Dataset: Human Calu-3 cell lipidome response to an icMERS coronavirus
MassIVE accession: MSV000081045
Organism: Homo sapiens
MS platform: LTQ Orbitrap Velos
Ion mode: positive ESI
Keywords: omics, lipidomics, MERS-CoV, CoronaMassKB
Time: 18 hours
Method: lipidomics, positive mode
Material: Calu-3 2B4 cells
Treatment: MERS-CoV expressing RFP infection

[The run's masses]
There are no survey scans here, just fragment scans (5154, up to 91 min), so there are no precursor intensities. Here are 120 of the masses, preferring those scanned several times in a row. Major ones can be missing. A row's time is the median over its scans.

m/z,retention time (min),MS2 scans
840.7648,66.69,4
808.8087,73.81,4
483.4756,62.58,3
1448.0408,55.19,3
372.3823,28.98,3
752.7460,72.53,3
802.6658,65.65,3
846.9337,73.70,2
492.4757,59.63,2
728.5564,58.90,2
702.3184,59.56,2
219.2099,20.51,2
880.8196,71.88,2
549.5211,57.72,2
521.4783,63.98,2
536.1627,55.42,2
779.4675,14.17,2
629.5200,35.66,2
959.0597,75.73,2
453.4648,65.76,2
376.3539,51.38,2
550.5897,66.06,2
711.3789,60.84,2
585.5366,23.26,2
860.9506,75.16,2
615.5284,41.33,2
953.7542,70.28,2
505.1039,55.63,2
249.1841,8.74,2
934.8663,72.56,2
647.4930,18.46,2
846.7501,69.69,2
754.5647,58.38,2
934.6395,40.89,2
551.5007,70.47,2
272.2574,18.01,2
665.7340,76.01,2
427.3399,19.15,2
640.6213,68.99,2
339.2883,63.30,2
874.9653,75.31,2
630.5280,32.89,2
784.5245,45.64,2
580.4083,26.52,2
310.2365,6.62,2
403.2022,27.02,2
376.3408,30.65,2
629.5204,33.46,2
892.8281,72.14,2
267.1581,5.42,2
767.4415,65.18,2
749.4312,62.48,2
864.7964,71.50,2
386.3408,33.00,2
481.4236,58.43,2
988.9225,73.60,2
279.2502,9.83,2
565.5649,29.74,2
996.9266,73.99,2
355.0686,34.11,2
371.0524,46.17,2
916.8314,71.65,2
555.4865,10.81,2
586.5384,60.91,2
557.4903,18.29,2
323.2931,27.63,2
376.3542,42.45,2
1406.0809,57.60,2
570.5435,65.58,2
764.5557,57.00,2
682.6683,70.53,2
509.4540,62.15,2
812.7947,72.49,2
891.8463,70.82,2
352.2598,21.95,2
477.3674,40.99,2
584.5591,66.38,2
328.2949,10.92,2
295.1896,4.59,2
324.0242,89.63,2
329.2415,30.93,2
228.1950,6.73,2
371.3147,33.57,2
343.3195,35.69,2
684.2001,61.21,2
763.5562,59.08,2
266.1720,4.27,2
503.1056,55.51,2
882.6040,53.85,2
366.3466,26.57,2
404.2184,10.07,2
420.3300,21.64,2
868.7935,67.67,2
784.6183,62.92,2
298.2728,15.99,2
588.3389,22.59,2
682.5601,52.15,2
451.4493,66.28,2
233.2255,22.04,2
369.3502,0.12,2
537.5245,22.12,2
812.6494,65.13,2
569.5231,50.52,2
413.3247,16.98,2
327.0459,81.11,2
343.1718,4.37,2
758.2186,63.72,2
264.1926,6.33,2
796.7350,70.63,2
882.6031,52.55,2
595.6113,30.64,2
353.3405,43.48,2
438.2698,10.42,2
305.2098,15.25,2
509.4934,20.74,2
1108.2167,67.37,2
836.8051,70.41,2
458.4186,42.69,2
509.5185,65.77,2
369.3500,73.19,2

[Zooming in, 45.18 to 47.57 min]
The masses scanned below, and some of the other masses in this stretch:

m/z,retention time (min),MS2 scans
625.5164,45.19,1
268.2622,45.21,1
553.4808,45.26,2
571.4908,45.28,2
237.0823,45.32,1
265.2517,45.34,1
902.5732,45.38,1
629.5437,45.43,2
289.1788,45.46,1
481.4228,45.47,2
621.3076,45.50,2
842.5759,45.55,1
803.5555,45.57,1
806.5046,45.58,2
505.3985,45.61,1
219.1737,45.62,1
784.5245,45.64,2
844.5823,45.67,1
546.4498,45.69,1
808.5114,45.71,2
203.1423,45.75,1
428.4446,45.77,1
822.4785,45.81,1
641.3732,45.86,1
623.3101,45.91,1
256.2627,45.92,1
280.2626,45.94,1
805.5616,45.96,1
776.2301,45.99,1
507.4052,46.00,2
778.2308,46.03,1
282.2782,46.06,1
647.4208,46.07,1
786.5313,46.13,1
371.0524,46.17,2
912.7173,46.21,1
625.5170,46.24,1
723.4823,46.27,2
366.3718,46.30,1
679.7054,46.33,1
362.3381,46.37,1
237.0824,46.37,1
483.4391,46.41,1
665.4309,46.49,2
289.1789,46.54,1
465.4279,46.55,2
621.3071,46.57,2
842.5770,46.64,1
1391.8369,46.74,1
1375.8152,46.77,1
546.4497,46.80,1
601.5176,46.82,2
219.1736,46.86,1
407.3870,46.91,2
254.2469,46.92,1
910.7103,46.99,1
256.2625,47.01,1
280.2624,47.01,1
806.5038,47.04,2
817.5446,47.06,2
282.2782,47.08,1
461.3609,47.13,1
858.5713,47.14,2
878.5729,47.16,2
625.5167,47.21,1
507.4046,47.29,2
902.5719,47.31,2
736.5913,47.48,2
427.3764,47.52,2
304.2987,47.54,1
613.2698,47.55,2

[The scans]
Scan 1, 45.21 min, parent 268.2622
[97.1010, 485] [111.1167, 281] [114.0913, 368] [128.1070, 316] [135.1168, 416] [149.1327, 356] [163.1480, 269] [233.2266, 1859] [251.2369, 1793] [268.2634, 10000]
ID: Ion formula C17H34NO+; adduct and structure open. Confidence 0.98.
Peak assignments:
  m/z 268.2634 precursor
  m/z 251.2369 C17H31O+ loss of NH3
  m/z 233.2266 C17H29+ loss of H2O + NH3
  m/z 135.1168 C10H15+
  m/z 128.1070 C7H14NO+ loss of C10H20
  m/z 114.0913 C6H12NO+ loss of C11H22
  m/z 111.1167 C8H15+ loss of C9H19NO
  m/z 97.1010 C7H13+ loss of C10H21NO

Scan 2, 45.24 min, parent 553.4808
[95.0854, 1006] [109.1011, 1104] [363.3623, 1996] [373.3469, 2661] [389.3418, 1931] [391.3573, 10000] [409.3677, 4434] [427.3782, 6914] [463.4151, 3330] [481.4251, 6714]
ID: Ion formula probably C34H65O5+. Confidence 0.60.
Peak assignments:
  m/z 481.4251 C30H57O4+ loss of C4H8O
  m/z 463.4151 C30H55O3+ loss of C4H10O2
  m/z 427.3782 C26H51O4+ loss of C8H14O
  m/z 409.3677 C26H49O3+ loss of C8H16O2
  m/z 391.3573 C26H47O2+ loss of C8H18O3
  m/z 363.3623 C25H47O+ loss of C9H18O4
  m/z 109.1011 C8H13+
  m/z 95.0854 C7H11+

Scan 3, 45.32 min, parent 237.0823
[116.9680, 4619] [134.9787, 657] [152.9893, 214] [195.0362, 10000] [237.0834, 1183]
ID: Reads as inorganic or metal-containing ion. Confidence 0.93.

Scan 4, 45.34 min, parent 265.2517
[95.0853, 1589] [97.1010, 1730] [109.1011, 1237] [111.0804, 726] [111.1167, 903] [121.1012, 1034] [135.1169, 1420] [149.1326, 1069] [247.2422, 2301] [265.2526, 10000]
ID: Ion formula C18H33O+; adduct and structure open. Confidence 1.00. Class: Fatty Acyls.
Peak assignments:
  m/z 265.2526 precursor
  m/z 247.2422 C18H31+ loss of H2O
  m/z 149.1326 C11H17+ loss of C7H16O
  m/z 135.1169 C10H15+ loss of C8H18O
  m/z 121.1012 C9H13+ loss of C9H20O
  m/z 111.1167 C8H15+ loss of C10H18O
  m/z 111.0804 C7H11O+ loss of C11H22
  m/z 109.1011 C8H13+ loss of C10H20O
  m/z 97.1010 C7H13+ loss of C11H20O
  m/z 95.0853 C7H11+ loss of C11H22O

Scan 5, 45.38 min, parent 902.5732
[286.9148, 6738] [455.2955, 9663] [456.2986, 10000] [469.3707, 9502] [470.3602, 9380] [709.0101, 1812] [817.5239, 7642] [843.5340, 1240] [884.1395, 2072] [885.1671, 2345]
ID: Ion formula probably C47H85NO13P+. Another ion of the same compound would help confirm this. Confidence 0.70.
Peak assignments:
  m/z 817.5239 C43H78O12P+ loss of C4H7NO
  m/z 470.3602 C23H53NO6P+
  m/z 469.3707 C34H47N+•
  m/z 456.2986 C25H45O5P+•
  m/z 455.2955 C32H39O2+

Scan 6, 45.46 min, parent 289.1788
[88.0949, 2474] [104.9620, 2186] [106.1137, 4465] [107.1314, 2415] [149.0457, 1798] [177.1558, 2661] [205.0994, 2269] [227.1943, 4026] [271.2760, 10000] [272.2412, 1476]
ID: Ion formula probably C18H25O3+. A better scan would help confirm this. Much of the strong signal is not assigned to this ion.

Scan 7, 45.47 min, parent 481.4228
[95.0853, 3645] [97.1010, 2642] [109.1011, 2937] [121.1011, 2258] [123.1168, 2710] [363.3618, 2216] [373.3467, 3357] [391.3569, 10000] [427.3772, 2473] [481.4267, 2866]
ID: Ion formula C30H57O4+; adduct and structure open. Confidence 0.96.
Peak assignments:
  m/z 481.4267 precursor
  m/z 427.3772 C26H51O4+ loss of C4H6
  m/z 391.3569 C26H47O2+ loss of C4H10O2
  m/z 363.3618 C25H47O+ loss of C5H10O3
  m/z 123.1168 C9H15+
  m/z 121.1011 C9H13+
  m/z 109.1011 C8H13+
  m/z 97.1010 C7H13+
  m/z 95.0853 C7H11+

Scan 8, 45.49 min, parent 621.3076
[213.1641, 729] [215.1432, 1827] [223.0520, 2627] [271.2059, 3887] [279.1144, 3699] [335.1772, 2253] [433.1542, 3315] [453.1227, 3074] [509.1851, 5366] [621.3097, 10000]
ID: C33H51O7P2+; most likely C33H50O7P2 as [M+H]+. No structure assigned. Confidence 0.96. Class: Benzene and substituted derivatives.
Peak assignments:
  m/z 621.3097 precursor
  m/z 509.1851 C25H35O7P2+ loss of C8H16
  m/z 453.1227 C21H27O7P2+ loss of C12H24
  m/z 433.1542 C19H31O7P2+ loss of C14H20
  m/z 335.1772 C19H28O3P+
  m/z 279.1144 C15H20O3P+
  m/z 271.2059 C19H27O+
  m/z 223.0520 C11H12O3P+
  m/z 215.1432 C15H19O+
  m/z 213.1641 C16H21+

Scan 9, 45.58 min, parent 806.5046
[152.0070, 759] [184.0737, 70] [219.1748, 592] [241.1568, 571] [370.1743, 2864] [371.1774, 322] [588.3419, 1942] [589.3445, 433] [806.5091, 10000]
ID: Tentatively CC(C)Cc1cc(Cn2c(=O)n(Cc3cc(CC(C)C)c(O)c(C(C)(C)C)c3)c(=O)n(Cc3cc(CC(C)C)c(O)c(C(C)(C)C)c3)c2=O)cc(C(C)(C)C)c1O or a related isomer (C48H69N3O6, [M+Na]+). Confidence 0.51. Class: Benzene and substituted derivatives.
Peak assignments:
  m/z 806.5091 precursor
  m/z 370.1743 C18H25N3NaO4+
  m/z 241.1568 C15H22NaO+
  m/z 219.1748 C15H23O+
  m/z 152.0070 C3H3N3NaO3+

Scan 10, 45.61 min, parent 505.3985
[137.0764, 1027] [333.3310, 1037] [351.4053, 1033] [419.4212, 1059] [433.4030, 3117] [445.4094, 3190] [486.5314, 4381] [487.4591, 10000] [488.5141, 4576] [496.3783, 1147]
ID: Ion formula probably C30H53N2O4+. A better scan would help confirm this.

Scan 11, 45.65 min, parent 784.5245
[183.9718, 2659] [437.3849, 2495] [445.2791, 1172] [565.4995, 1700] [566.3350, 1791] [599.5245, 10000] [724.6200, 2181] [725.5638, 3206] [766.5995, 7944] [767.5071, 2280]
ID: Comes out with scan 9, and together they fit one molecule, C48H69N3O6, as [M+Na]+ there and [M+H]+ here. The ion is then C48H70N3O6+.

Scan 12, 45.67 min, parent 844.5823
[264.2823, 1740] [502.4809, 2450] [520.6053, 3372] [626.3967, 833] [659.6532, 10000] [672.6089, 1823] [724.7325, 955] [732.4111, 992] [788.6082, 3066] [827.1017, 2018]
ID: Ion formula probably C49H83NO8P+.

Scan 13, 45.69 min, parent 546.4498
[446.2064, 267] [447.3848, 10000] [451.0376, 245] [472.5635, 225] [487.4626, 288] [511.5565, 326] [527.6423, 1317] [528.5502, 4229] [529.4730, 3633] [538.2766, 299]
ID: Ion formula probably C34H60NO4+. A better scan would help confirm this. Confidence 0.72.
Peak assignments:
  m/z 447.3848 C29H51O3+ loss of C5H9NO

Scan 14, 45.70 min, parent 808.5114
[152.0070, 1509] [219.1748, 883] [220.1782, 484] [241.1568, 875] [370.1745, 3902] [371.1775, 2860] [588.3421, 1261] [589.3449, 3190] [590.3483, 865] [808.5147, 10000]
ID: Ion formula probably C48H69N3NaO6+. What was isolated is the M+2 isotope of that ion. Confidence 0.72.

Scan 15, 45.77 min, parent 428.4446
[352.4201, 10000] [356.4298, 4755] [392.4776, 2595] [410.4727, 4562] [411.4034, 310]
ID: Ion formula C27H58NO2+; adduct and structure open. A better scan would help confirm this.

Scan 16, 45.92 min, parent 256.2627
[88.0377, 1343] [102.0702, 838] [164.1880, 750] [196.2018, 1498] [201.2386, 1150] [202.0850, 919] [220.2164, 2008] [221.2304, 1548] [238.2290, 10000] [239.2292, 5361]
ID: Ion formula probably C16H34NO+.

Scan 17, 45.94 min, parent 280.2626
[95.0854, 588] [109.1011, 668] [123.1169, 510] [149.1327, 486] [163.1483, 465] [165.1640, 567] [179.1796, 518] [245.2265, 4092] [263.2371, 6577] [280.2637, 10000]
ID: Ion formula C18H34NO+; adduct and structure open. Confidence 1.00. Class: Fatty Acyls.
Peak assignments:
  m/z 280.2637 precursor
  m/z 263.2371 C18H31O+ loss of NH3
  m/z 245.2265 C18H29+ loss of H2O + NH3
  m/z 179.1796 C13H23+ loss of C5H11NO
  m/z 165.1640 C12H21+ loss of C6H13NO
  m/z 163.1483 C12H19+ loss of C6H15NO
  m/z 149.1327 C11H17+ loss of C7H17NO
  m/z 123.1169 C9H15+ loss of C9H19NO
  m/z 109.1011 C8H13+ loss of C10H21NO
  m/z 95.0854 C7H11+ loss of C11H23NO

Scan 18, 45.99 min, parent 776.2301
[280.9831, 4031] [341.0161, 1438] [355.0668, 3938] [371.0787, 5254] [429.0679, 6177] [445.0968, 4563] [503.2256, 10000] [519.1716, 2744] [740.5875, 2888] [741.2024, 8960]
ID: Reads as siloxane background ion. A better scan would help confirm this. Confidence 0.93.

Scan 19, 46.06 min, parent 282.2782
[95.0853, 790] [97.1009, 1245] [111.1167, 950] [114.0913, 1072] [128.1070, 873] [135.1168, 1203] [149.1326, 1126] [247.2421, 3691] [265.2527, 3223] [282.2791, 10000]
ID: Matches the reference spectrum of FA 18:1 amide: C18H35NO, ion [M+H]+. Belongs to fatty acid amide.
Peak assignments:
  m/z 282.2791 precursor
  m/z 265.2527 C18H33O+ loss of NH3
  m/z 247.2421 C18H31+ loss of H2O + NH3
  m/z 149.1326 C11H17+
  m/z 135.1168 C10H15+
  m/z 128.1070 C7H14NO+ loss of C11H22
  m/z 114.0913 C6H12NO+ loss of C12H24
  m/z 111.1167 C8H15+ loss of C10H21NO
  m/z 97.1009 C7H13+ loss of C11H23NO
  m/z 95.0853 C7H11+ loss of C11H25NO

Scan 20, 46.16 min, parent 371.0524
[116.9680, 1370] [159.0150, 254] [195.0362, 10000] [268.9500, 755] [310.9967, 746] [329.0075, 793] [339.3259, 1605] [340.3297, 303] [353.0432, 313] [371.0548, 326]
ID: Reads as metal adduct ion. Confidence 0.78.

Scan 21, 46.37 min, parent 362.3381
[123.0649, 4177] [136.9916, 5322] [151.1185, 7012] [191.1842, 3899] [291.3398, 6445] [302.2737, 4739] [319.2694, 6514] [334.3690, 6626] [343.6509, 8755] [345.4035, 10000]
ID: No formula scored well. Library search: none.

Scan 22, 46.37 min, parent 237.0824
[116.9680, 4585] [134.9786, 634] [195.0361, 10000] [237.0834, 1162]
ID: Reads as inorganic or metal-containing ion. Confidence 0.93.

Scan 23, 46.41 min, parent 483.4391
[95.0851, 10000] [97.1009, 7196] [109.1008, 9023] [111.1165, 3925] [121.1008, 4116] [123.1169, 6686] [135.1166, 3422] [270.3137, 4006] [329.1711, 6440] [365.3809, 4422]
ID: Ion formula C30H59O4+; adduct and structure open. Confidence 0.95.
Peak assignments:
  m/z 135.1166 C10H15+
  m/z 123.1169 C9H15+
  m/z 121.1008 C9H13+
  m/z 111.1165 C8H15+
  m/z 109.1008 C8H13+
  m/z 97.1009 C7H13+
  m/z 95.0851 C7H11+

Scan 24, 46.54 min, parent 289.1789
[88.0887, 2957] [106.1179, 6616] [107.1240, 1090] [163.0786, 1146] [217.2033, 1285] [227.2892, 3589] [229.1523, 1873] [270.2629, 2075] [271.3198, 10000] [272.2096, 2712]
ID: Ion formula probably C18H25O3+. Much of the strong signal is not assigned to this ion.

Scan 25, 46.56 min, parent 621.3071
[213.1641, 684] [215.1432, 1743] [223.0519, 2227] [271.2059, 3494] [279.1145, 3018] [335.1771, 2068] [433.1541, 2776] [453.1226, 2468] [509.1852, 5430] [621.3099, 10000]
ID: C33H51O7P2+; most likely C33H50O7P2 as [M+H]+. No structure assigned. Confidence 0.96. Class: Benzene and substituted derivatives.
Peak assignments:
  m/z 621.3099 precursor
  m/z 509.1852 C25H35O7P2+ loss of C8H16
  m/z 453.1226 C21H27O7P2+ loss of C12H24
  m/z 433.1541 C19H31O7P2+ loss of C14H20
  m/z 335.1771 C19H28O3P+
  m/z 279.1145 C15H20O3P+
  m/z 271.2059 C19H27O+
  m/z 223.0519 C11H12O3P+
  m/z 215.1432 C15H19O+
  m/z 213.1641 C16H21+

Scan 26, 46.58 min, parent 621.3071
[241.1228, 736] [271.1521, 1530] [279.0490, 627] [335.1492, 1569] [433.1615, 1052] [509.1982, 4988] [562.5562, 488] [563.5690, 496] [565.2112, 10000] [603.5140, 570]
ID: Ion formula C33H51O7P2+; adduct and structure open. A better scan would help confirm this. Much of the strong signal is not assigned to this ion.

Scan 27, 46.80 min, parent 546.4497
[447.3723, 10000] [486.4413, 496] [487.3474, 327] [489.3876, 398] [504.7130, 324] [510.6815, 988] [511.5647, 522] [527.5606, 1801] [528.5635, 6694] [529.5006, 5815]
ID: Ion formula probably C34H60NO4+.

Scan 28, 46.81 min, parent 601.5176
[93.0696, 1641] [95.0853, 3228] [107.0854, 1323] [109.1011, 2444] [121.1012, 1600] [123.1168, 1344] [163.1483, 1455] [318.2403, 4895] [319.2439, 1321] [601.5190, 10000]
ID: Ion formula C39H69O4+; adduct and structure open. Confidence 1.00. Class: Glycerolipids.
Peak assignments:
  m/z 601.5190 precursor
  m/z 163.1483 C12H19+
  m/z 123.1168 C9H15+
  m/z 121.1012 C9H13+
  m/z 109.1011 C8H13+
  m/z 107.0854 C8H11+
  m/z 95.0853 C7H11+
  m/z 93.0696 C7H9+

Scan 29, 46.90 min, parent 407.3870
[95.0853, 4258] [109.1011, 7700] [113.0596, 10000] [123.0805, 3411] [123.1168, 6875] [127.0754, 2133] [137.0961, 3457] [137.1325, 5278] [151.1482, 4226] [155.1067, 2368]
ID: Ion formula C27H51O2+; adduct and structure open. Confidence 0.94.
Peak assignments:
  m/z 155.1067 C9H15O2+
  m/z 151.1482 C11H19+
  m/z 137.1325 C10H17+
  m/z 137.0961 C9H13O+
  m/z 127.0754 C7H11O2+
  m/z 123.1168 C9H15+
  m/z 123.0805 C8H11O+
  m/z 113.0596 C6H9O2+
  m/z 109.1011 C8H13+
  m/z 95.0853 C7H11+

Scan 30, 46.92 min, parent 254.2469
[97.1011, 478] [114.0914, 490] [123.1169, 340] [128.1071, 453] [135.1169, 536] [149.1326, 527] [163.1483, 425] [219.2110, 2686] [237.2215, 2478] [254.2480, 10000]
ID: C16H32NO+; most likely C16H31NO as [M+H]+. No structure assigned. Confidence 0.91. Class: Fatty Acyls.
Peak assignments:
  m/z 254.2480 precursor
  m/z 237.2215 C16H29O+ loss of NH3
  m/z 219.2110 C16H27+ loss of H2O + NH3
  m/z 135.1169 C10H15+
  m/z 128.1071 C7H14NO+ loss of C9H18
  m/z 123.1169 C9H15+ loss of C7H17NO
  m/z 114.0914 C6H12NO+ loss of C10H20
  m/z 97.1011 C7H13+ loss of C9H19NO

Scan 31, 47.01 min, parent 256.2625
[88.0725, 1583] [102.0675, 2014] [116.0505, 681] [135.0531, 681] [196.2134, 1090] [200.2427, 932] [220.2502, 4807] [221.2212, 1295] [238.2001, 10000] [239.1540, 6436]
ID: Ion formula probably C16H34NO+. Much of the strong signal is not assigned to this ion.

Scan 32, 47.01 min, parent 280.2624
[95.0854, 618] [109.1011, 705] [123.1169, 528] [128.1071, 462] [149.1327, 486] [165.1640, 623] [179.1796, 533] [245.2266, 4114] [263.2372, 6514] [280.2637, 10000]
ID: Ion formula C18H34NO+; adduct and structure open. Confidence 1.00.
Peak assignments:
  m/z 280.2637 precursor
  m/z 263.2372 C18H31O+ loss of NH3
  m/z 245.2266 C18H29+ loss of H2O + NH3
  m/z 179.1796 C13H23+ loss of C5H11NO
  m/z 165.1640 C12H21+ loss of C6H13NO
  m/z 149.1327 C11H17+ loss of C7H17NO
  m/z 128.1071 C7H14NO+ loss of C11H20
  m/z 123.1169 C9H15+ loss of C9H19NO
  m/z 109.1011 C8H13+ loss of C10H21NO
  m/z 95.0854 C7H11+ loss of C11H23NO

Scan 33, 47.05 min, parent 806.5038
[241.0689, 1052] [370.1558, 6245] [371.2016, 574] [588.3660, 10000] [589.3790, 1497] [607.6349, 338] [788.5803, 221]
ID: C48H69N3NaO6+; most likely C48H69N3O6 as [M+Na]+. No structure assigned. Confidence 0.75. Class: Benzene and substituted derivatives. A better scan would help confirm this.
Peak assignments:
  m/z 371.2016 C26H27O2+
  m/z 241.0689 C9H14NaO6+

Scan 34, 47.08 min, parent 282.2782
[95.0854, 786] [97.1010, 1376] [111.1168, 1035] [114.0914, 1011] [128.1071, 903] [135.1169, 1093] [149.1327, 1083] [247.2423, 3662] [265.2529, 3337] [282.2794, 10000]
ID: C18H35NO, seen as [M+H]+: FA 18:1 amide. Belongs to fatty acid amide.
Peak assignments:
  m/z 282.2794 precursor
  m/z 265.2529 C18H33O+ loss of NH3
  m/z 247.2423 C18H31+ loss of H2O + NH3
  m/z 149.1327 C11H17+
  m/z 135.1169 C10H15+
  m/z 128.1071 C7H14NO+ loss of C11H22
  m/z 114.0914 C6H12NO+ loss of C12H24
  m/z 111.1168 C8H15+ loss of C10H21NO
  m/z 97.1010 C7H13+ loss of C11H23NO
  m/z 95.0854 C7H11+ loss of C11H25NO

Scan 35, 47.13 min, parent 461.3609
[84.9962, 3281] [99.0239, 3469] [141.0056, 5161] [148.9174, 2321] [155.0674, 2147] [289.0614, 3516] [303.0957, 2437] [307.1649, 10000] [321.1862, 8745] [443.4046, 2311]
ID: Ion formula probably C29H49O4+. A better scan would help confirm this. Much of the strong signal is not assigned to this ion.

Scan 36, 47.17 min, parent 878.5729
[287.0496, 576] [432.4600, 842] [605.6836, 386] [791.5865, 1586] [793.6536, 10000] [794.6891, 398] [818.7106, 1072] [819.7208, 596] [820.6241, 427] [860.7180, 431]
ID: Ion formula probably C45H85NO13P+. Another ion of the same compound would help confirm this. Much of the strong signal is not assigned to this ion.

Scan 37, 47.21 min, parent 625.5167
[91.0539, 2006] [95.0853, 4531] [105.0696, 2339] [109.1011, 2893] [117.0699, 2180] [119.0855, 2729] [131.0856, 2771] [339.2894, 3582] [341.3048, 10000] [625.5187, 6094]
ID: Ion formula probably C41H69O4+. Confidence 0.83. Class: Glycerolipids.
Peak assignments:
  m/z 625.5187 precursor
  m/z 341.3048 C21H41O3+
  m/z 339.2894 C21H39O3+
  m/z 131.0856 C10H11+
  m/z 119.0855 C9H11+
  m/z 117.0699 C9H9+
  m/z 109.1011 C8H13+
  m/z 105.0696 C8H9+
  m/z 95.0853 C7H11+
  m/z 91.0539 C7H7+

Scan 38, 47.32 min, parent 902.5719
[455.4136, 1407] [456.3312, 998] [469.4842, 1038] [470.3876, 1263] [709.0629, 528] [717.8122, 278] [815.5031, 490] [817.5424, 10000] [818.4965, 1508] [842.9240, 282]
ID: Ion formula probably C47H85NO13P+. A better scan would help confirm this.

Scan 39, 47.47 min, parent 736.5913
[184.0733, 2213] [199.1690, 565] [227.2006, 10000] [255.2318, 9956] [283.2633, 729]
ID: C40H82NO10+; most likely C40H78O10 as [M+NH4]+. No structure assigned. Confidence 0.92. Class: Glycerolipids.
Peak assignments:
  m/z 283.2633 C18H35O2+
  m/z 255.2318 C16H31O2+
  m/z 227.2006 C14H27O2+
  m/z 199.1690 C12H23O2+
Chance of each structure for C40H78O10 [M+NH4]+:
  CCCCCCCCCCCCCC(=O)OCCOCCOCCOCCOCCOCCOCCOC(=O)CCCCCCCCCCC (in silico) 0.19
  other 0.81

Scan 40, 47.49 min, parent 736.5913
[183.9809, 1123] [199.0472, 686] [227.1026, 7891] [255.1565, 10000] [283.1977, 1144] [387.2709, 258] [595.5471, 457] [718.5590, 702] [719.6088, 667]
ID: Ion formula C40H82NO10+; adduct and structure open. A better scan would help confirm this. Much of the strong signal is not assigned to this ion.

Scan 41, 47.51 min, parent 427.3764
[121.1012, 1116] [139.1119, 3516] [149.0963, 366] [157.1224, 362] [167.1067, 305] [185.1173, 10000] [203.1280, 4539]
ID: C26H51O4+; most likely C26H50O4 as [M+H]+. No structure assigned. Confidence 1.00. Class: Fatty Acyls.
Peak assignments:
  m/z 203.1280 C10H19O4+
  m/z 185.1173 C10H17O3+
  m/z 139.1119 C9H15O+
  m/z 121.1012 C9H13+
Chance of each structure for C26H50O4 [M+H]+:
  bis (2ethylhexyl) sebacate, CCCCC(CC)COC(=O)CCCCCCCCC(=O)OCC(CC)CCCC 0.22
  Dioctyl sebacate, CCCCCCCCOC(=O)CCCCCCCCC(=O)OCCCCCCCC 0.09
  other 0.69

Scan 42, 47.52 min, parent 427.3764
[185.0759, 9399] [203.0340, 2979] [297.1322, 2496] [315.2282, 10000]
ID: Ion formula C26H51O4+; adduct and structure open. A better scan would help confirm this. Much of the strong signal is not assigned to this ion.

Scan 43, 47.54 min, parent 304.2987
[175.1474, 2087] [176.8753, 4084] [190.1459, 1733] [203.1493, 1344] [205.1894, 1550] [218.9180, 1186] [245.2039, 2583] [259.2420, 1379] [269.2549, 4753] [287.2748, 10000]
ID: Ion formula C21H38N+; adduct and structure open. Much of the strong signal is not assigned to this ion.

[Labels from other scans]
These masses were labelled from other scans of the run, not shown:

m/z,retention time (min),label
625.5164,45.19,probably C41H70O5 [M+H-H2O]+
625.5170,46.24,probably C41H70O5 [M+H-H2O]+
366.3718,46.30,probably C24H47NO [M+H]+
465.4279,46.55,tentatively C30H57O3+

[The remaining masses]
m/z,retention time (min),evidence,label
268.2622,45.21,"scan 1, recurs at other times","C17H34NO+ (perhaps background, or a peak's tail)"
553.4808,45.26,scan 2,tentatively C34H65O5+
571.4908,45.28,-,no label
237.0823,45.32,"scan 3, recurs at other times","probably an inorganic or metal-containing ion (perhaps background, or a peak's tail)"
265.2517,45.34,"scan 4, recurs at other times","C18H33O+ (perhaps background, or a peak's tail)"
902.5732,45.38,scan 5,tentatively C47H85NO13P+
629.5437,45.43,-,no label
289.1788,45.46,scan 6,tentatively C18H25O3+ (the spectrum may be mixed)
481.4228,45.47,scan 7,C30H57O4+
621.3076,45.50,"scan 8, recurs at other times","probably C33H50O7P2 [M+H]+ (perhaps background, or a peak's tail)"
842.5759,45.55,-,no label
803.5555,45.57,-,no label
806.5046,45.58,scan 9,"tentatively CC(C)Cc1cc(Cn2c(=O)n(Cc3cc(CC(C)C)c(O)c(C(C)(C)C)c3)c(=O)n(Cc3cc(CC(C)C)c(O)c(C(C)(C)C)c3)c2=O)cc(C(C)(C)C)c1O or an isomer, C48H69N3O6 [M+Na]+, usually a lab contaminant"
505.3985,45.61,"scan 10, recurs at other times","tentatively C30H53N2O4+ (perhaps background, or a peak's tail)"
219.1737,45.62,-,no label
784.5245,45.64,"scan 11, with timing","probably [M+H]+ of the molecule that gives 806.5046 (C48H69N3O6), usually a lab contaminant"
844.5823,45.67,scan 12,tentatively C49H83NO8P+
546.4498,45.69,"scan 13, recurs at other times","tentatively C34H60NO4+ (perhaps background, or a peak's tail)"
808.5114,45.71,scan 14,perhaps an isotope peak of C48H69N3NaO6+
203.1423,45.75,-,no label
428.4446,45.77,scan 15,probably C27H58NO2+
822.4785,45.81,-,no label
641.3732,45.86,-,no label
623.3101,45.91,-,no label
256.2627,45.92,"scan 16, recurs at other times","tentatively C16H34NO+ (perhaps background, or a peak's tail)"
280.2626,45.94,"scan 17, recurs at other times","C18H34NO+ (perhaps background, or a peak's tail)"
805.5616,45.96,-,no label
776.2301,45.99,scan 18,probably a siloxane background ion
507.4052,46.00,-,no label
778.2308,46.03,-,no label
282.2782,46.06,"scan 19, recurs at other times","putatively FA 18:1 amide, C18H35NO [M+H]+, usually a lab contaminant (perhaps background, or a peak's tail)"
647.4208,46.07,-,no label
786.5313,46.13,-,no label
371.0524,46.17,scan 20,probably a metal adduct ion
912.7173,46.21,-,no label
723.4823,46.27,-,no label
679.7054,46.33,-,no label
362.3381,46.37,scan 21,no label
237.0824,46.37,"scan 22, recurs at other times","probably an inorganic or metal-containing ion (perhaps background, or a peak's tail)"
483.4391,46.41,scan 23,C30H59O4+
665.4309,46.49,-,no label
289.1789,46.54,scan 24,tentatively C18H25O3+ (the spectrum may be mixed)
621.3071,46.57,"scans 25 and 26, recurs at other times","probably C33H50O7P2 [M+H]+ (perhaps background, or a peak's tail)"
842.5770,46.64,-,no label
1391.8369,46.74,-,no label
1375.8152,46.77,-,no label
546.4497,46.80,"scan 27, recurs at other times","tentatively C34H60NO4+ (perhaps background, or a peak's tail)"
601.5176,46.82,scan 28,C39H69O4+
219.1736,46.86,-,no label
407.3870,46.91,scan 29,C27H51O2+
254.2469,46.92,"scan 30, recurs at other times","probably C16H31NO [M+H]+ (perhaps background, or a peak's tail)"
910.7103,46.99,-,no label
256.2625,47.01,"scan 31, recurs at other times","tentatively C16H34NO+ (the spectrum may be mixed) (perhaps background, or a peak's tail)"
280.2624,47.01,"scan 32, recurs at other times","C18H34NO+ (perhaps background, or a peak's tail)"
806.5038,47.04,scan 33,probably C48H69N3O6 [M+Na]+
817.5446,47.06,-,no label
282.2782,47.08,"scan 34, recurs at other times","putatively FA 18:1 amide, C18H35NO [M+H]+, usually a lab contaminant (perhaps background, or a peak's tail)"
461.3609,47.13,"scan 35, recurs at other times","tentatively C29H49O4+ (the spectrum may be mixed) (perhaps background, or a peak's tail)"
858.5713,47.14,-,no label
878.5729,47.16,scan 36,tentatively C45H85NO13P+ (the spectrum may be mixed)
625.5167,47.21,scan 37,tentatively C41H69O4+
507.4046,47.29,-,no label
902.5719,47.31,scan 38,tentatively C47H85NO13P+
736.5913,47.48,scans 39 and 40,probably C40H78O10 [M+NH4]+
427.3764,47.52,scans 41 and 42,probably C26H50O4 [M+H]+
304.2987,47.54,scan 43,probably C21H38N+ (the spectrum may be mixed)
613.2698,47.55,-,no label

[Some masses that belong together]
- At 45.58 min, 2 masses probably come from one molecule, tentatively CC(C)Cc1cc(Cn2c(=O)n(Cc3cc(CC(C)C)c(O)c(C(C)(C)C)c3)c(=O)n(Cc3cc(CC(C)C)c(O)c(C(C)(C)C)c3)c2=O)cc(C(C)(C)C)c1O or an isomer (C48H69N3O6), usually a lab contaminant: 806.5046 [M+Na]+ and 784.5245 [M+H]+.